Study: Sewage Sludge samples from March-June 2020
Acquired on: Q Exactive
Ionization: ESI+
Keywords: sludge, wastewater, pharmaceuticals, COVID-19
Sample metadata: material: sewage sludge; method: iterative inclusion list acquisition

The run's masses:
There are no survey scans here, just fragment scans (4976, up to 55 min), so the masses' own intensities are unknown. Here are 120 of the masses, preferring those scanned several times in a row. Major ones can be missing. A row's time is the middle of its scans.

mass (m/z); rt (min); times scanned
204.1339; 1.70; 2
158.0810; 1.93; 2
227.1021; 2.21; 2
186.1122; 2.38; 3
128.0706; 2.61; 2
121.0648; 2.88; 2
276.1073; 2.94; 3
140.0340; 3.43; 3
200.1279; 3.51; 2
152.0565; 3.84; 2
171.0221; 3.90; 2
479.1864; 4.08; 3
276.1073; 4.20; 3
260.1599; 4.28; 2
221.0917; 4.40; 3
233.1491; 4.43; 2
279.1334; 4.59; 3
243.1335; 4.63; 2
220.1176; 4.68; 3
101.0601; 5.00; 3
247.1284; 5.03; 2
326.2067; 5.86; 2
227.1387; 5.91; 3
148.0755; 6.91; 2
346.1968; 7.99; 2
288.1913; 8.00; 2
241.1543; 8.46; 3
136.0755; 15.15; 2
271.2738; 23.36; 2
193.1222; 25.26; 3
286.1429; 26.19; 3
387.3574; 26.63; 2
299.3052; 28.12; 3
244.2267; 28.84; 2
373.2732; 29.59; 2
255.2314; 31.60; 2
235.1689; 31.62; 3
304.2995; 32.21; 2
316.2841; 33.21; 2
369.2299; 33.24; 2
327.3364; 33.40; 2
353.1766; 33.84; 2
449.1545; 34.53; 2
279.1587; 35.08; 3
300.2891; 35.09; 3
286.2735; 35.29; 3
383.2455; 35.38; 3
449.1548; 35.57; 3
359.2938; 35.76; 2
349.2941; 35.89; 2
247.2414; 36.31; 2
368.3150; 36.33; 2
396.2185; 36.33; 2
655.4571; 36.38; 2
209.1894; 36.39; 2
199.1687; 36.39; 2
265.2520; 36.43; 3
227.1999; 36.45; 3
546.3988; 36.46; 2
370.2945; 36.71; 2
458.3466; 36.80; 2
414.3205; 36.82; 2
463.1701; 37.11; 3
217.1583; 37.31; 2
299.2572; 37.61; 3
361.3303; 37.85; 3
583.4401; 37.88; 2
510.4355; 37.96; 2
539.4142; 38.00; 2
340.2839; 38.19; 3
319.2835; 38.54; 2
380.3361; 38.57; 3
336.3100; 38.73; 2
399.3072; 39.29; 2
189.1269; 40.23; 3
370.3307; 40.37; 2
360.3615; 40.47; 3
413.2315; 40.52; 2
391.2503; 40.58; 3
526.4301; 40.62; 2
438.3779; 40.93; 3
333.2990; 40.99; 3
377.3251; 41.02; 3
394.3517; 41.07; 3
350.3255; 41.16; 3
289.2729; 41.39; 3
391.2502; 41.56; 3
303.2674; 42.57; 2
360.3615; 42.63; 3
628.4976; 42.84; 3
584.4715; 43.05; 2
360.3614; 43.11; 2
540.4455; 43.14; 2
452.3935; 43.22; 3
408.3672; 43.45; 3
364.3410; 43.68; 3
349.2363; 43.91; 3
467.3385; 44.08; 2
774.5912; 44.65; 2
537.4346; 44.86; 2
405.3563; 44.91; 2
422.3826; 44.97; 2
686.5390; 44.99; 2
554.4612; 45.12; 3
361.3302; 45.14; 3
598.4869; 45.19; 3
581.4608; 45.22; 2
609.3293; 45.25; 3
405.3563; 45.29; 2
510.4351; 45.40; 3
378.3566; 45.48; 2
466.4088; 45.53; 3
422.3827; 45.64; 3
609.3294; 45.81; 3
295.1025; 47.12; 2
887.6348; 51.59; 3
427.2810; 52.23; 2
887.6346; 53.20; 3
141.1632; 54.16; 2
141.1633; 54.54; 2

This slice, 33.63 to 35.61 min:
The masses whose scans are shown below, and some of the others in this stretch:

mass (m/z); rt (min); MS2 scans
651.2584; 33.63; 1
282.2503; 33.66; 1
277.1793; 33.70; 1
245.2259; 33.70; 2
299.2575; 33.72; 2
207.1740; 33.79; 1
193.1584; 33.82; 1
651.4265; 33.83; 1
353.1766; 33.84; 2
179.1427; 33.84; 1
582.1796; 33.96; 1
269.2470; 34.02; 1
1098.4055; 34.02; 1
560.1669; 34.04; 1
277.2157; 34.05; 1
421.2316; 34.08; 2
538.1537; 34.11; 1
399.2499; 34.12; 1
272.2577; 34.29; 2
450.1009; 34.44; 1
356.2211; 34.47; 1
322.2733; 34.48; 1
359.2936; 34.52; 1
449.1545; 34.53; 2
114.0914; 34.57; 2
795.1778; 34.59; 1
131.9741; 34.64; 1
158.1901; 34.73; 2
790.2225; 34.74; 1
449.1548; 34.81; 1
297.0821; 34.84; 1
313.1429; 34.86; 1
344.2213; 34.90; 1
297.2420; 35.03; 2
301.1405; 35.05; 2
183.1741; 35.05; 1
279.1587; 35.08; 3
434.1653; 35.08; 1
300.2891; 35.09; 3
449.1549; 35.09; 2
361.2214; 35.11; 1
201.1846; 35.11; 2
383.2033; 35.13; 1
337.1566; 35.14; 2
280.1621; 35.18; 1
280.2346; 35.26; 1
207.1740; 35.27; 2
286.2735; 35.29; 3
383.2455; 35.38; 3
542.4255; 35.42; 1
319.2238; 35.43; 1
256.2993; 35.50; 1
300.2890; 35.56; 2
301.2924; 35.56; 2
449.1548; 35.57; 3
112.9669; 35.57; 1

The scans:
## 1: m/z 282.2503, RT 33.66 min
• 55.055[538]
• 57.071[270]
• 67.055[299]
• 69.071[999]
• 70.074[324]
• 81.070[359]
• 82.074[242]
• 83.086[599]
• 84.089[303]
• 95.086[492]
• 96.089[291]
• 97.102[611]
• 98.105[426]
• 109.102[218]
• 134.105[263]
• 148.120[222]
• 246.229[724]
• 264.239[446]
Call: Mass differences fit 2 H2O to 246.229. Fragments with one fitting formula: 81.070 C6H9+.

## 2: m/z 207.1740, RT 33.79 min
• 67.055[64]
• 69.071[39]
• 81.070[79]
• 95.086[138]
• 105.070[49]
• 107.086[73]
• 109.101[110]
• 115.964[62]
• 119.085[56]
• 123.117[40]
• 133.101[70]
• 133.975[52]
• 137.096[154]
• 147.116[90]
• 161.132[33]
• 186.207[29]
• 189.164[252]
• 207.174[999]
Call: Likely formula C14H22O ([M+H]+, ion C14H23O+). (p = 0.70).
Fragment ions: 207.174 = C14H23O+ (precursor); 189.164 = C14H21+ loss of H2O; 161.132 = C12H17+ loss of C2H6O; 147.116 = C11H15+ loss of C3H8O; 137.096 = C9H13O+ loss of C5H10; 133.101 = C10H13+ loss of C4H10O; 123.117 = C9H15+ loss of C5H8O; 119.085 = C9H11+ loss of C5H12O; 109.101 = C8H13+ loss of C6H10O; 107.086 = C8H11+ loss of C6H12O; 105.070 = C8H9+ loss of C6H14O; 95.086 = C7H11+ loss of C7H12O; 81.070 = C6H9+ loss of C8H14O; 69.071 = C5H9+ loss of C9H14O; 67.055 = C5H7+ loss of C9H16O

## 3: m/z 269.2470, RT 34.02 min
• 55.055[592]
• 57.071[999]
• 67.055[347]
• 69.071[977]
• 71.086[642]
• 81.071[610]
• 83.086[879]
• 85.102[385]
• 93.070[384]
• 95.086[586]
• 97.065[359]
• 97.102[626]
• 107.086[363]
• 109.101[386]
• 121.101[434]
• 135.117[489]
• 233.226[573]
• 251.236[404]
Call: The ion is C17H33O2+. (p = 1.00). Class: Fatty Acyls.
Candidates for C17H34O3 [M+H-H2O]+, with the chance of each: methyl 7-hydroxyhexadecanoate, CCCCCCCCCC(O)CCCCCC(=O)OC 7%; methyl 10-hydroxyhexadecanoate, CCCCCCC(O)CCCCCCCCC(=O)OC 7%; methyl 8-hydroxyhexadecanoate, CCCCCCCCC(O)CCCCCCC(=O)OC 6%; methyl 6-hydroxyhexadecanoate, CCCCCCCCCCC(O)CCCCC(=O)OC 5%; methyl 9-hydroxyhexadecanoate, CCCCCCCC(O)CCCCCCCC(=O)OC 3%; not listed 72%
Fragment ions: 135.117 = C10H15+; 121.101 = C9H13+; 109.101 = C8H13+ loss of C9H20O2; 107.086 = C8H11+; 97.102 = C7H13+ loss of C10H20O2; 97.065 = C6H9O+ loss of C11H24O; 95.086 = C7H11+ loss of C10H22O2; 93.070 = C7H9+; 85.102 = C6H13+ loss of C11H20O2; 83.086 = C6H11+ loss of C11H22O2; 81.071 = C6H9+ loss of C11H24O2; 71.086 = C5H11+ loss of C12H22O2; 69.071 = C5H9+; 67.055 = C5H7+; 57.071 = C4H9+; 55.055 = C4H7+

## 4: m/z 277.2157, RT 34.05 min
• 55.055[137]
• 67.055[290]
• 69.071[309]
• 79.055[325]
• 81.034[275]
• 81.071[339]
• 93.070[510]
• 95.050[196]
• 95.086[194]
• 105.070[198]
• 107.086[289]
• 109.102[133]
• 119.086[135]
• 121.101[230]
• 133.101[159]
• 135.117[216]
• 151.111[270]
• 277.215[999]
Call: Candidate ion formulas, none certain: C18H29O2+ 0.92. Assuming C18H29O2+: fragments: 151.111 C10H15O+, 135.117 C10H15+, 133.101 C10H13+, 121.101 C9H13+, 119.086 C9H11+, 109.102 C8H13+, 107.086 C8H11+, 105.070 C8H9+, 95.086 C7H11+, 95.050 C6H7O+, 93.070 C7H9+, 81.071 C6H9+, 81.034 C5H5O+, 79.055 C6H7+, 69.071 C5H9+, 67.055 C5H7+, 55.055 C4H7+.

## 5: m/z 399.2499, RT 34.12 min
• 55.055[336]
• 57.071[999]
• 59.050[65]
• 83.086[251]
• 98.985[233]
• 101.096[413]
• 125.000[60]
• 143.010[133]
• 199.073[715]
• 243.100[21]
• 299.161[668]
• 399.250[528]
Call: [M+H]+ of C18H39O7P: Tri(butoxyethyl)phosphate, CCCCOCCOP(=O)(OCCOCCCC)OCCOCCCC. (p = 0.97). Class: Organic phosphoric acids and derivatives.
Candidates for C18H39O7P [M+H]+, with the chance of each: Tri(butoxyethyl)phosphate, CCCCOCCOP(=O)(OCCOCCCC)OCCOCCCC 97%; not listed 3%
Fragment ions: 399.250 = C18H40O7P+ (precursor); 199.073 = C6H16O5P+; 143.010 = C2H8O5P+; 125.000 = C2H6O4P+; 101.096 = C6H13O+ from *CCOCCCC; 98.985 = H4O4P+; 83.086 = C6H11+; 59.050 = C3H7O+; 57.071 = C4H9+ from *CCCC; 55.055 = C4H7+

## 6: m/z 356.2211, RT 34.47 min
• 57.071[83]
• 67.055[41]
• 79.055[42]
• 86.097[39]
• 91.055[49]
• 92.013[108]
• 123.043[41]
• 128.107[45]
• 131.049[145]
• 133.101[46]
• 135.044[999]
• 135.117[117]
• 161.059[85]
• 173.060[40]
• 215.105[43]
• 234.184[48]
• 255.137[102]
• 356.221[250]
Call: The ion is C22H30NO3+. (p = 1.00). Class: Benzodioxoles.
Fragment ions: 356.221 = C22H30NO3+ (precursor); 161.059 = C10H9O2+ loss of C12H21NO; 135.117 = C10H15+; 135.044 = C8H7O2+; 133.101 = C10H13+; 131.049 = C9H7O+; 128.107 = C7H14NO+; 91.055 = C7H7+; 79.055 = C6H7+; 67.055 = C5H7+; 57.071 = C4H9+

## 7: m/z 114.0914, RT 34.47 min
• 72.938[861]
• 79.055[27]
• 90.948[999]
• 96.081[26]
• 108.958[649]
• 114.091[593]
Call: Ion formula probably C6H12NO+. Much of the strong signal is not assigned to this ion.

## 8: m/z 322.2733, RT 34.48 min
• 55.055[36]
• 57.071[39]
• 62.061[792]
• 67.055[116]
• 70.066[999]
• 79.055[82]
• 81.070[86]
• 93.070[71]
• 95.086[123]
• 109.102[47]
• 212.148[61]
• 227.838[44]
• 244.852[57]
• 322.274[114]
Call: Lipid: NAE 18:3 (C20H35NO2, [M+H]+).
Fragment ions: 322.274 = C20H36NO2+ (precursor); 109.102 = C8H13+; 95.086 = C7H11+; 93.070 = C7H9+; 81.070 = C6H9+; 79.055 = C6H7+; 70.066 = C4H8N+; 67.055 = C5H7+; 62.061 = C2H8NO+

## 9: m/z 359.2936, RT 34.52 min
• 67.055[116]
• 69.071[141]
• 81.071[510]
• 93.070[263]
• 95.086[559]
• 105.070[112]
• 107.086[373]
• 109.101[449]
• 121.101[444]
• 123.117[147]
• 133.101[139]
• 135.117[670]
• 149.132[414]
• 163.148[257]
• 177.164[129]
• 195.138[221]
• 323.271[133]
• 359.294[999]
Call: Likely Lithocholic acid, CC(CCC(=O)O)C1CCC2C3CCC4CC(O)CCC4(C)C3CCC12C or a close isomer (C24H40O3, [M+H-H2O]+). (p = 0.82). Class: Steroids and steroid derivatives.
Candidates for C24H40O3 [M+H-H2O]+, with the chance of each: Lithocholic acid, CC(CCC(=O)O)C1CCC2C3CCC4CC(O)CCC4(C)C3CCC12C 30%; CC(CCC(=O)O)C1CCC2C3CCC4CCCC(O)C4(C)C3CCC12C 4%; 7alpha-Hydroxy-5beta-cholan-24-oic Acid, CC(CCC(=O)O)C1CCC2C3C(O)CC4CCCCC4(C)C3CCC12C 3%; not listed 63%
Fragment ions: 359.294 = C24H39O2+ (precursor); 195.138 = C12H19O2+ loss of C12H20; 177.164 = C13H21+ loss of C11H18O2; 163.148 = C12H19+ loss of C12H20O2; 149.132 = C11H17+; 135.117 = C10H15+; 133.101 = C10H13+; 123.117 = C9H15+; 121.101 = C9H13+; 109.101 = C8H13+; 107.086 = C8H11+; 105.070 = C8H9+; 95.086 = C7H11+; 93.070 = C7H9+; 81.071 = C6H9+; 69.071 = C5H9+; 67.055 = C5H7+

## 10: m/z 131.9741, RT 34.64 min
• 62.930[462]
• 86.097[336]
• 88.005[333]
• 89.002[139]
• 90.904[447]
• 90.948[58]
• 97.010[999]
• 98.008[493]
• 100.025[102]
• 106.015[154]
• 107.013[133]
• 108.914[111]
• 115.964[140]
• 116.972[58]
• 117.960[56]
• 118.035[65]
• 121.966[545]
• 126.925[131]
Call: No confident match or formula.

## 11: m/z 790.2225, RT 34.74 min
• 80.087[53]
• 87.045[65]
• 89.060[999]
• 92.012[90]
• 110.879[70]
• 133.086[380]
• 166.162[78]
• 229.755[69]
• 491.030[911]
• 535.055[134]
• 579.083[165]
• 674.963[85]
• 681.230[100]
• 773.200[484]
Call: Mass differences fit NH3 to 773.200. Fragments with one fitting formula: 133.086 C6H13O3+, 89.060 C4H9O2+, 87.045 C4H7O2+.

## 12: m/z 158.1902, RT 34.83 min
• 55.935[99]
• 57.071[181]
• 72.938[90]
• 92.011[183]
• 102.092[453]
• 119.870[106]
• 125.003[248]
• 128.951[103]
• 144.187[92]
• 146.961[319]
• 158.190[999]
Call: Ion formula probably C10H24N+.

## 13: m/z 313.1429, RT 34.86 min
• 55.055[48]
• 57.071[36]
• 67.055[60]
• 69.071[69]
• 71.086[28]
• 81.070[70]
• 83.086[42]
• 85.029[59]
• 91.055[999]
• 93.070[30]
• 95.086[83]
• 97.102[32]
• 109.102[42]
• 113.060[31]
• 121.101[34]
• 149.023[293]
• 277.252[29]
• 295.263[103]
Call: Likely formula C19H20O4 ([M+H]+, ion C19H21O4+). (p = 0.96). Class: Benzene and substituted derivatives.
Candidates for C19H20O4 [M+H]+, with the chance of each: Benzyl butyl phthalate, CCCCOC(=O)c1ccccc1C(=O)OCc1ccccc1 12%; not listed 88%
Fragment ions: 149.023 = C8H5O3+ loss of C11H16O; 109.102 = C8H13+; 95.086 = C7H11+; 91.055 = C7H7+; 85.029 = C4H5O2+; 83.086 = C6H11+; 81.070 = C6H9+; 69.071 = C5H9+; 67.055 = C5H7+; 55.055 = C4H7+

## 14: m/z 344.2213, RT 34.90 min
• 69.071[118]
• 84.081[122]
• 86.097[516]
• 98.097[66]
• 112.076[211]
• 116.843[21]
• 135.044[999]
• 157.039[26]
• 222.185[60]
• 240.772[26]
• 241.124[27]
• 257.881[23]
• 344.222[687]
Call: Level 2: Piperolein B | C21H29NO3 | [M+H]+ | O=C(CCCCCCC=Cc1ccc2c(c1)OCO2)N1CCCCC1. Class: Organoheterocyclic compounds / Benzodioxoles.
Fragment ions: 344.222 = C21H30NO3+ (precursor); 135.044 = C8H7O2+; 112.076 = C6H10NO+ from *C(=O)N1CCCCC1; 98.097 = C6H12N+; 86.097 = C5H12N+ from *N1CCCCC1; 84.081 = C5H10N+ tetrahydropyridinium (piperidine type); 69.071 = C5H9+

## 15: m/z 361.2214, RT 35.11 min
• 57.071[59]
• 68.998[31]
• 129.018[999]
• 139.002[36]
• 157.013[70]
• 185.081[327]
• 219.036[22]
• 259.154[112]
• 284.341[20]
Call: Putatively Tributyl citrate (C18H32O7, [M+H]+): CCCCOC(=O)CC(O)(CC(=O)OCCCC)C(=O)OCCCC Stereochemistry is not determined. Class: Organic acids and derivatives / Carboxylic acids and derivatives.
Fragment ions: 185.081 = C9H13O4+ loss of C9H20O3; 157.013 = C6H5O5+; 129.018 = C5H5O4+; 68.998 = C3HO2+; 57.071 = C4H9+ from *CCCC

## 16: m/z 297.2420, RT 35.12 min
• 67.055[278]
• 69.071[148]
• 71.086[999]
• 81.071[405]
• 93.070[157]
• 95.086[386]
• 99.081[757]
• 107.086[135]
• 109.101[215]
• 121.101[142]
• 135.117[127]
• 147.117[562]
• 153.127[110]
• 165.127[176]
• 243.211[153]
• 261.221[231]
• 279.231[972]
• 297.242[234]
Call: The ion is C18H33O3+. (p = 1.00).
Fragment ions: 297.242 = C18H33O3+ (precursor); 261.221 = C18H29O+ loss of 2 H2O; 243.211 = C18H27+ loss of 3 H2O; 165.127 = C11H17O+ loss of C7H16O2; 153.127 = C10H17O+ loss of C8H16O2; 147.117 = C11H15+; 135.117 = C10H15+ loss of C8H18O3; 121.101 = C9H13+ loss of C9H20O3; 109.101 = C8H13+ loss of C10H20O3; 107.086 = C8H11+ loss of C10H22O3; 99.081 = C6H11O+ loss of C12H22O2; 95.086 = C7H11+; 93.070 = C7H9+; 81.071 = C6H9+; 71.086 = C5H11+; 69.071 = C5H9+; 67.055 = C5H7+

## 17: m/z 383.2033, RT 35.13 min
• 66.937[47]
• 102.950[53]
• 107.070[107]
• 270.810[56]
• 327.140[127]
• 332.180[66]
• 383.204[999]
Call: Elutes with scan 15, and the two masses fit one molecule, C18H32O7, as [M+H]+ there and [M+Na]+ here. So this ion is probably C18H32NaO7+.

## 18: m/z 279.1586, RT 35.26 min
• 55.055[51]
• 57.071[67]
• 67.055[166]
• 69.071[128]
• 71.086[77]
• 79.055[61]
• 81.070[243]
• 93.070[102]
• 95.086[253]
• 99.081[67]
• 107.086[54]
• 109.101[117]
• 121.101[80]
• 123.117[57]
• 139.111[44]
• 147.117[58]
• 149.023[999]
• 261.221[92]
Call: Tentatively Dibutyl phthalate, CCCCOC(=O)c1ccccc1C(=O)OCCCC or a related isomer (C16H22O4, [M+H]+). (p = 0.66). Class: Benzene and substituted derivatives.
Fragment ions: 149.023 = C8H5O3+ loss of C8H18O; 147.117 = C11H15+ loss of C5H8O4; 139.111 = C9H15O+ loss of C7H8O3; 123.117 = C9H15+ loss of C7H8O4; 121.101 = C9H13+ loss of C7H10O4; 109.101 = C8H13+ loss of C8H10O4; 107.086 = C8H11+ loss of C8H12O4; 99.081 = C6H11O+ loss of C10H12O3; 95.086 = C7H11+ loss of C9H12O4; 93.070 = C7H9+ loss of C9H14O4; 81.070 = C6H9+ loss of C10H14O4; 79.055 = C6H7+; 71.086 = C5H11+; 69.071 = C5H9+; 67.055 = C5H7+; 57.071 = C4H9+; 55.055 = C4H7+

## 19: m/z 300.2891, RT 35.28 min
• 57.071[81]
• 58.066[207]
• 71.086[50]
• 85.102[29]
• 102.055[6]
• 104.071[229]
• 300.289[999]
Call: The ion is C18H38NO2+. (p = 1.00).
Candidates, with the chance of each: laurcetium, CCCCCCCCCCCC[N+](C)(C)CC(=O)OCC as [M]+ 6%; carboxymethyl-dimethyl-tetradecylazanium, CCCCCCCCCCCCCC[N+](C)(C)CC(=O)O as [M+H]+ 4%; not listed 90%
Fragment ions: 300.289 = C18H38NO2+ (precursor); 104.071 = C4H10NO2+ loss of C14H28; 85.102 = C6H13+; 71.086 = C5H11+; 58.066 = C3H8N+; 57.071 = C4H9+

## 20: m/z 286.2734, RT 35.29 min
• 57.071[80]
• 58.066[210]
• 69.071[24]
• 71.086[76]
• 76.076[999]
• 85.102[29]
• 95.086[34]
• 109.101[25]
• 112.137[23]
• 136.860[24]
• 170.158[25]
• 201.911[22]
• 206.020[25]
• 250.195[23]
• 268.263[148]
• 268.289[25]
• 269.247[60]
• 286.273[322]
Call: Likely formula C17H35NO2 ([M+H]+, ion C17H36NO2+). (p = 0.98). Class: Fatty Acyls.
Candidates for C17H35NO2 [M+H]+, with the chance of each: N-(2-hydroxypropyl)tetradecanamide, CCCCCCCCCCCCCC(=O)NCC(C)O 52%; not listed 48%
Fragment ions: 286.273 = C17H36NO2+ (precursor); 268.263 = C17H34NO+ loss of H2O; 76.076 = C3H10NO+; 71.086 = C5H11+; 58.066 = C3H8N+; 57.071 = C4H9+

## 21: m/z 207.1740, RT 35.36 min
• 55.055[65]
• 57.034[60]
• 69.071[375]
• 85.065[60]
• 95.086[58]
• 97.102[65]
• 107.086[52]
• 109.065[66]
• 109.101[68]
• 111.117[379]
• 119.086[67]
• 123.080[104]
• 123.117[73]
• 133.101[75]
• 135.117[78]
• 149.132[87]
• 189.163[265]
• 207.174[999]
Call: The ion is C14H23O+. (p = 1.00).
Fragment ions: 207.174 = C14H23O+ (precursor); 189.163 = C14H21+ loss of H2O; 149.132 = C11H17+ loss of C3H6O; 135.117 = C10H15+ loss of C4H8O; 133.101 = C10H13+ loss of C4H10O; 123.117 = C9H15+ loss of C5H8O; 123.080 = C8H11O+ loss of C6H12; 119.086 = C9H11+ loss of C5H12O; 111.117 = C8H15+ loss of C6H8O; 109.101 = C8H13+ loss of C6H10O; 109.065 = C7H9O+ loss of C7H14; 107.086 = C8H11+ loss of C6H12O; 97.102 = C7H13+ loss of C7H10O; 95.086 = C7H11+ loss of C7H12O; 85.065 = C5H9O+ loss of C9H14; 69.071 = C5H9+ loss of C9H14O; 57.034 = C3H5O+ loss of C11H18; 55.055 = C4H7+ loss of C10H16O

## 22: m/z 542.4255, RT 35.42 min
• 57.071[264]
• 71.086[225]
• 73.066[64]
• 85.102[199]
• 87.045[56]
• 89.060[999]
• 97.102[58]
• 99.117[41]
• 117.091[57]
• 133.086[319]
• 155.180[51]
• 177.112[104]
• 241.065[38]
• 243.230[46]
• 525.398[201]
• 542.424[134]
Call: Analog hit: Polidocanol | CCCCCCCCCCCCOCCOCCOCCOCCOCCOCCOCCOCCOCCO | [M+NH4]+ | delta -58.0419 | -C3H6O. Formula C27H56O9, [M+NH4]+. The formula is firmer than the structure.
Fragment ions: 542.424 = C27H60NO9+ (precursor); 177.112 = C8H17O4+; 155.180 = C11H23+; 133.086 = C6H13O3+; 117.091 = C6H13O2+; 99.117 = C7H15+; 97.102 = C7H13+; 89.060 = C4H9O2+; 87.045 = C4H7O2+; 85.102 = C6H13+; 73.066 = C4H9O+; 71.086 = C5H11+; 57.071 = C4H9+

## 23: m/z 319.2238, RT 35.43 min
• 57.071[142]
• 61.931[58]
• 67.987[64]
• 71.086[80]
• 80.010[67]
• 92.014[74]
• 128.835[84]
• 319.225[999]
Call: The ion is C18H32NaO3+. This ion alone may not settle the call. (p = 0.98).
Fragment ions: 319.225 = C18H32NaO3+ (precursor); 71.086 = C5H11+; 57.071 = C4H9+

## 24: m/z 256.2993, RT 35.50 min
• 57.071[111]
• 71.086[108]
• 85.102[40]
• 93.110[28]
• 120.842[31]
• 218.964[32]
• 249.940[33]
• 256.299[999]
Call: The ion is C17H38N+. (p = 1.00). Class: Organonitrogen compounds.
Fragment ions: 256.299 = C17H38N+ (precursor); 85.102 = C6H13+ loss of C11H25N; 71.086 = C5H11+ loss of C12H27N; 57.071 = C4H9+ loss of C13H29N

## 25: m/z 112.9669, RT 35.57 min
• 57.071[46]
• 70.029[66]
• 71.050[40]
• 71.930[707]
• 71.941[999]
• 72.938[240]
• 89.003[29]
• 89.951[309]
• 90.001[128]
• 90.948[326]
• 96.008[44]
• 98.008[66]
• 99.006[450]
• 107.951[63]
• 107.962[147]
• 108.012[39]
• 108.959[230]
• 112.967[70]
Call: Reads as inorganic or metal-containing ion. This scan alone may not settle the call. (p = 0.78)

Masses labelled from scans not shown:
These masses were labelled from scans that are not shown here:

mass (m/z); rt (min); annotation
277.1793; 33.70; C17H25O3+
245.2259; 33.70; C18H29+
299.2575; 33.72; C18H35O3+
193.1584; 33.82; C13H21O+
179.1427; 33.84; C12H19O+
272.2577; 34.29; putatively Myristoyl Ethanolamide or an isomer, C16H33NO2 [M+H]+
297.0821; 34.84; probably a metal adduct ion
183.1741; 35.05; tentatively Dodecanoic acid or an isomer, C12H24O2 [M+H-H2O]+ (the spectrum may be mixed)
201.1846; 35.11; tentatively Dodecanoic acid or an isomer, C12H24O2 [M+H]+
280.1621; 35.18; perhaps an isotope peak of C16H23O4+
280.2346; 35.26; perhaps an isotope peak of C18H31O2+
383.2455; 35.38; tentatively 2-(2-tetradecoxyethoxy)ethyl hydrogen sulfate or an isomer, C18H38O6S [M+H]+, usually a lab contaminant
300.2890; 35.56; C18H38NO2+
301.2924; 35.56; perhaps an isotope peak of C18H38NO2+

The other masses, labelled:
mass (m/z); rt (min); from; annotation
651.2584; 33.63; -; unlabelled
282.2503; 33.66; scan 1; unlabelled
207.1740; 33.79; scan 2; probably C14H22O [M+H]+
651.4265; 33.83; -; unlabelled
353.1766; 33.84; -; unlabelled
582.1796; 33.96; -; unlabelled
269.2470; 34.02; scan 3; C17H33O2+
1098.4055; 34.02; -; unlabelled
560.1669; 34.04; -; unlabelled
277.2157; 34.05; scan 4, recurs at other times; unlabelled (perhaps background, or a peak's tail)
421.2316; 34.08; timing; probably [M+Na]+ of the molecule that gives 399.2499 (Tri(butoxyethyl)phosphate), usually a lab contaminant
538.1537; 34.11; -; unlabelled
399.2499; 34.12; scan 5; Tri(butoxyethyl)phosphate, C18H39O7P [M+H]+, usually a lab contaminant
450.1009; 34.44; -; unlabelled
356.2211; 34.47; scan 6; C22H30NO3+
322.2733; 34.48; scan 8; NAE 18:3, C20H35NO2 [M+H]+
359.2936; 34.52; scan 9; likely Lithocholic acid or an isomer, C24H40O3 [M+H-H2O]+
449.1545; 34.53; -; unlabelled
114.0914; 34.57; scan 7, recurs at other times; tentatively C6H12NO+ (the spectrum may be mixed) (perhaps background, or a peak's tail)
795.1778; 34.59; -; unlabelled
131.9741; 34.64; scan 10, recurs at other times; unlabelled (perhaps background, or a peak's tail)
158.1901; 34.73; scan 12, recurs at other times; tentatively C10H24N+ (perhaps background, or a peak's tail)
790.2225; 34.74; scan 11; unlabelled
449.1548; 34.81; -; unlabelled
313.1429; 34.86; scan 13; probably C19H20O4 [M+H]+
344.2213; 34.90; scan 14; putatively Piperolein B, C21H29NO3 [M+H]+
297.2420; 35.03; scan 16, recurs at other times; C18H33O3+ (perhaps background, or a peak's tail)
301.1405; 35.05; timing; probably [M+Na]+ of the molecule that gives 279.1587 (tentatively Dibutyl phthalate or an isomer), usually a lab contaminant
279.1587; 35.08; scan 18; tentatively Dibutyl phthalate or an isomer, C16H22O4 [M+H]+, usually a lab contaminant
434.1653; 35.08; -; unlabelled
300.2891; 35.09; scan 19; C18H38NO2+
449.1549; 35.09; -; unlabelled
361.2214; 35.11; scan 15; putatively Tributyl citrate, C18H32O7 [M+H]+, usually a lab contaminant
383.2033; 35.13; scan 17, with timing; probably [M+Na]+ of the molecule that gives 361.2214 (putatively Tributyl citrate), usually a lab contaminant
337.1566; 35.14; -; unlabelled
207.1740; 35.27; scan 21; C14H23O+
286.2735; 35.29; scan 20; probably C17H35NO2 [M+H]+
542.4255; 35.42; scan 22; probably C27H56O9 [M+NH4]+
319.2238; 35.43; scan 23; probably C18H32NaO3+
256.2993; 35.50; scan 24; C17H38N+
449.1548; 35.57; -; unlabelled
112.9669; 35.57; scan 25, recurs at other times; probably an inorganic or metal-containing ion (perhaps background, or a peak's tail)

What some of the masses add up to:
- At 34.12 min, 2 masses probably come from one molecule, Tri(butoxyethyl)phosphate (C18H39O7P), usually a lab contaminant: 399.2499 [M+H]+ and 421.2316 [M+Na]+.
- At 35.08 min, 2 masses probably come from one molecule, tentatively Dibutyl phthalate or an isomer (C16H22O4), usually a lab contaminant: 279.1587 [M+H]+ and 301.1405 [M+Na]+.
- At 35.11 min, 2 masses probably come from one molecule, putatively Tributyl citrate (C18H32O7), usually a lab contaminant: 361.2214 [M+H]+ and 383.2033 [M+Na]+.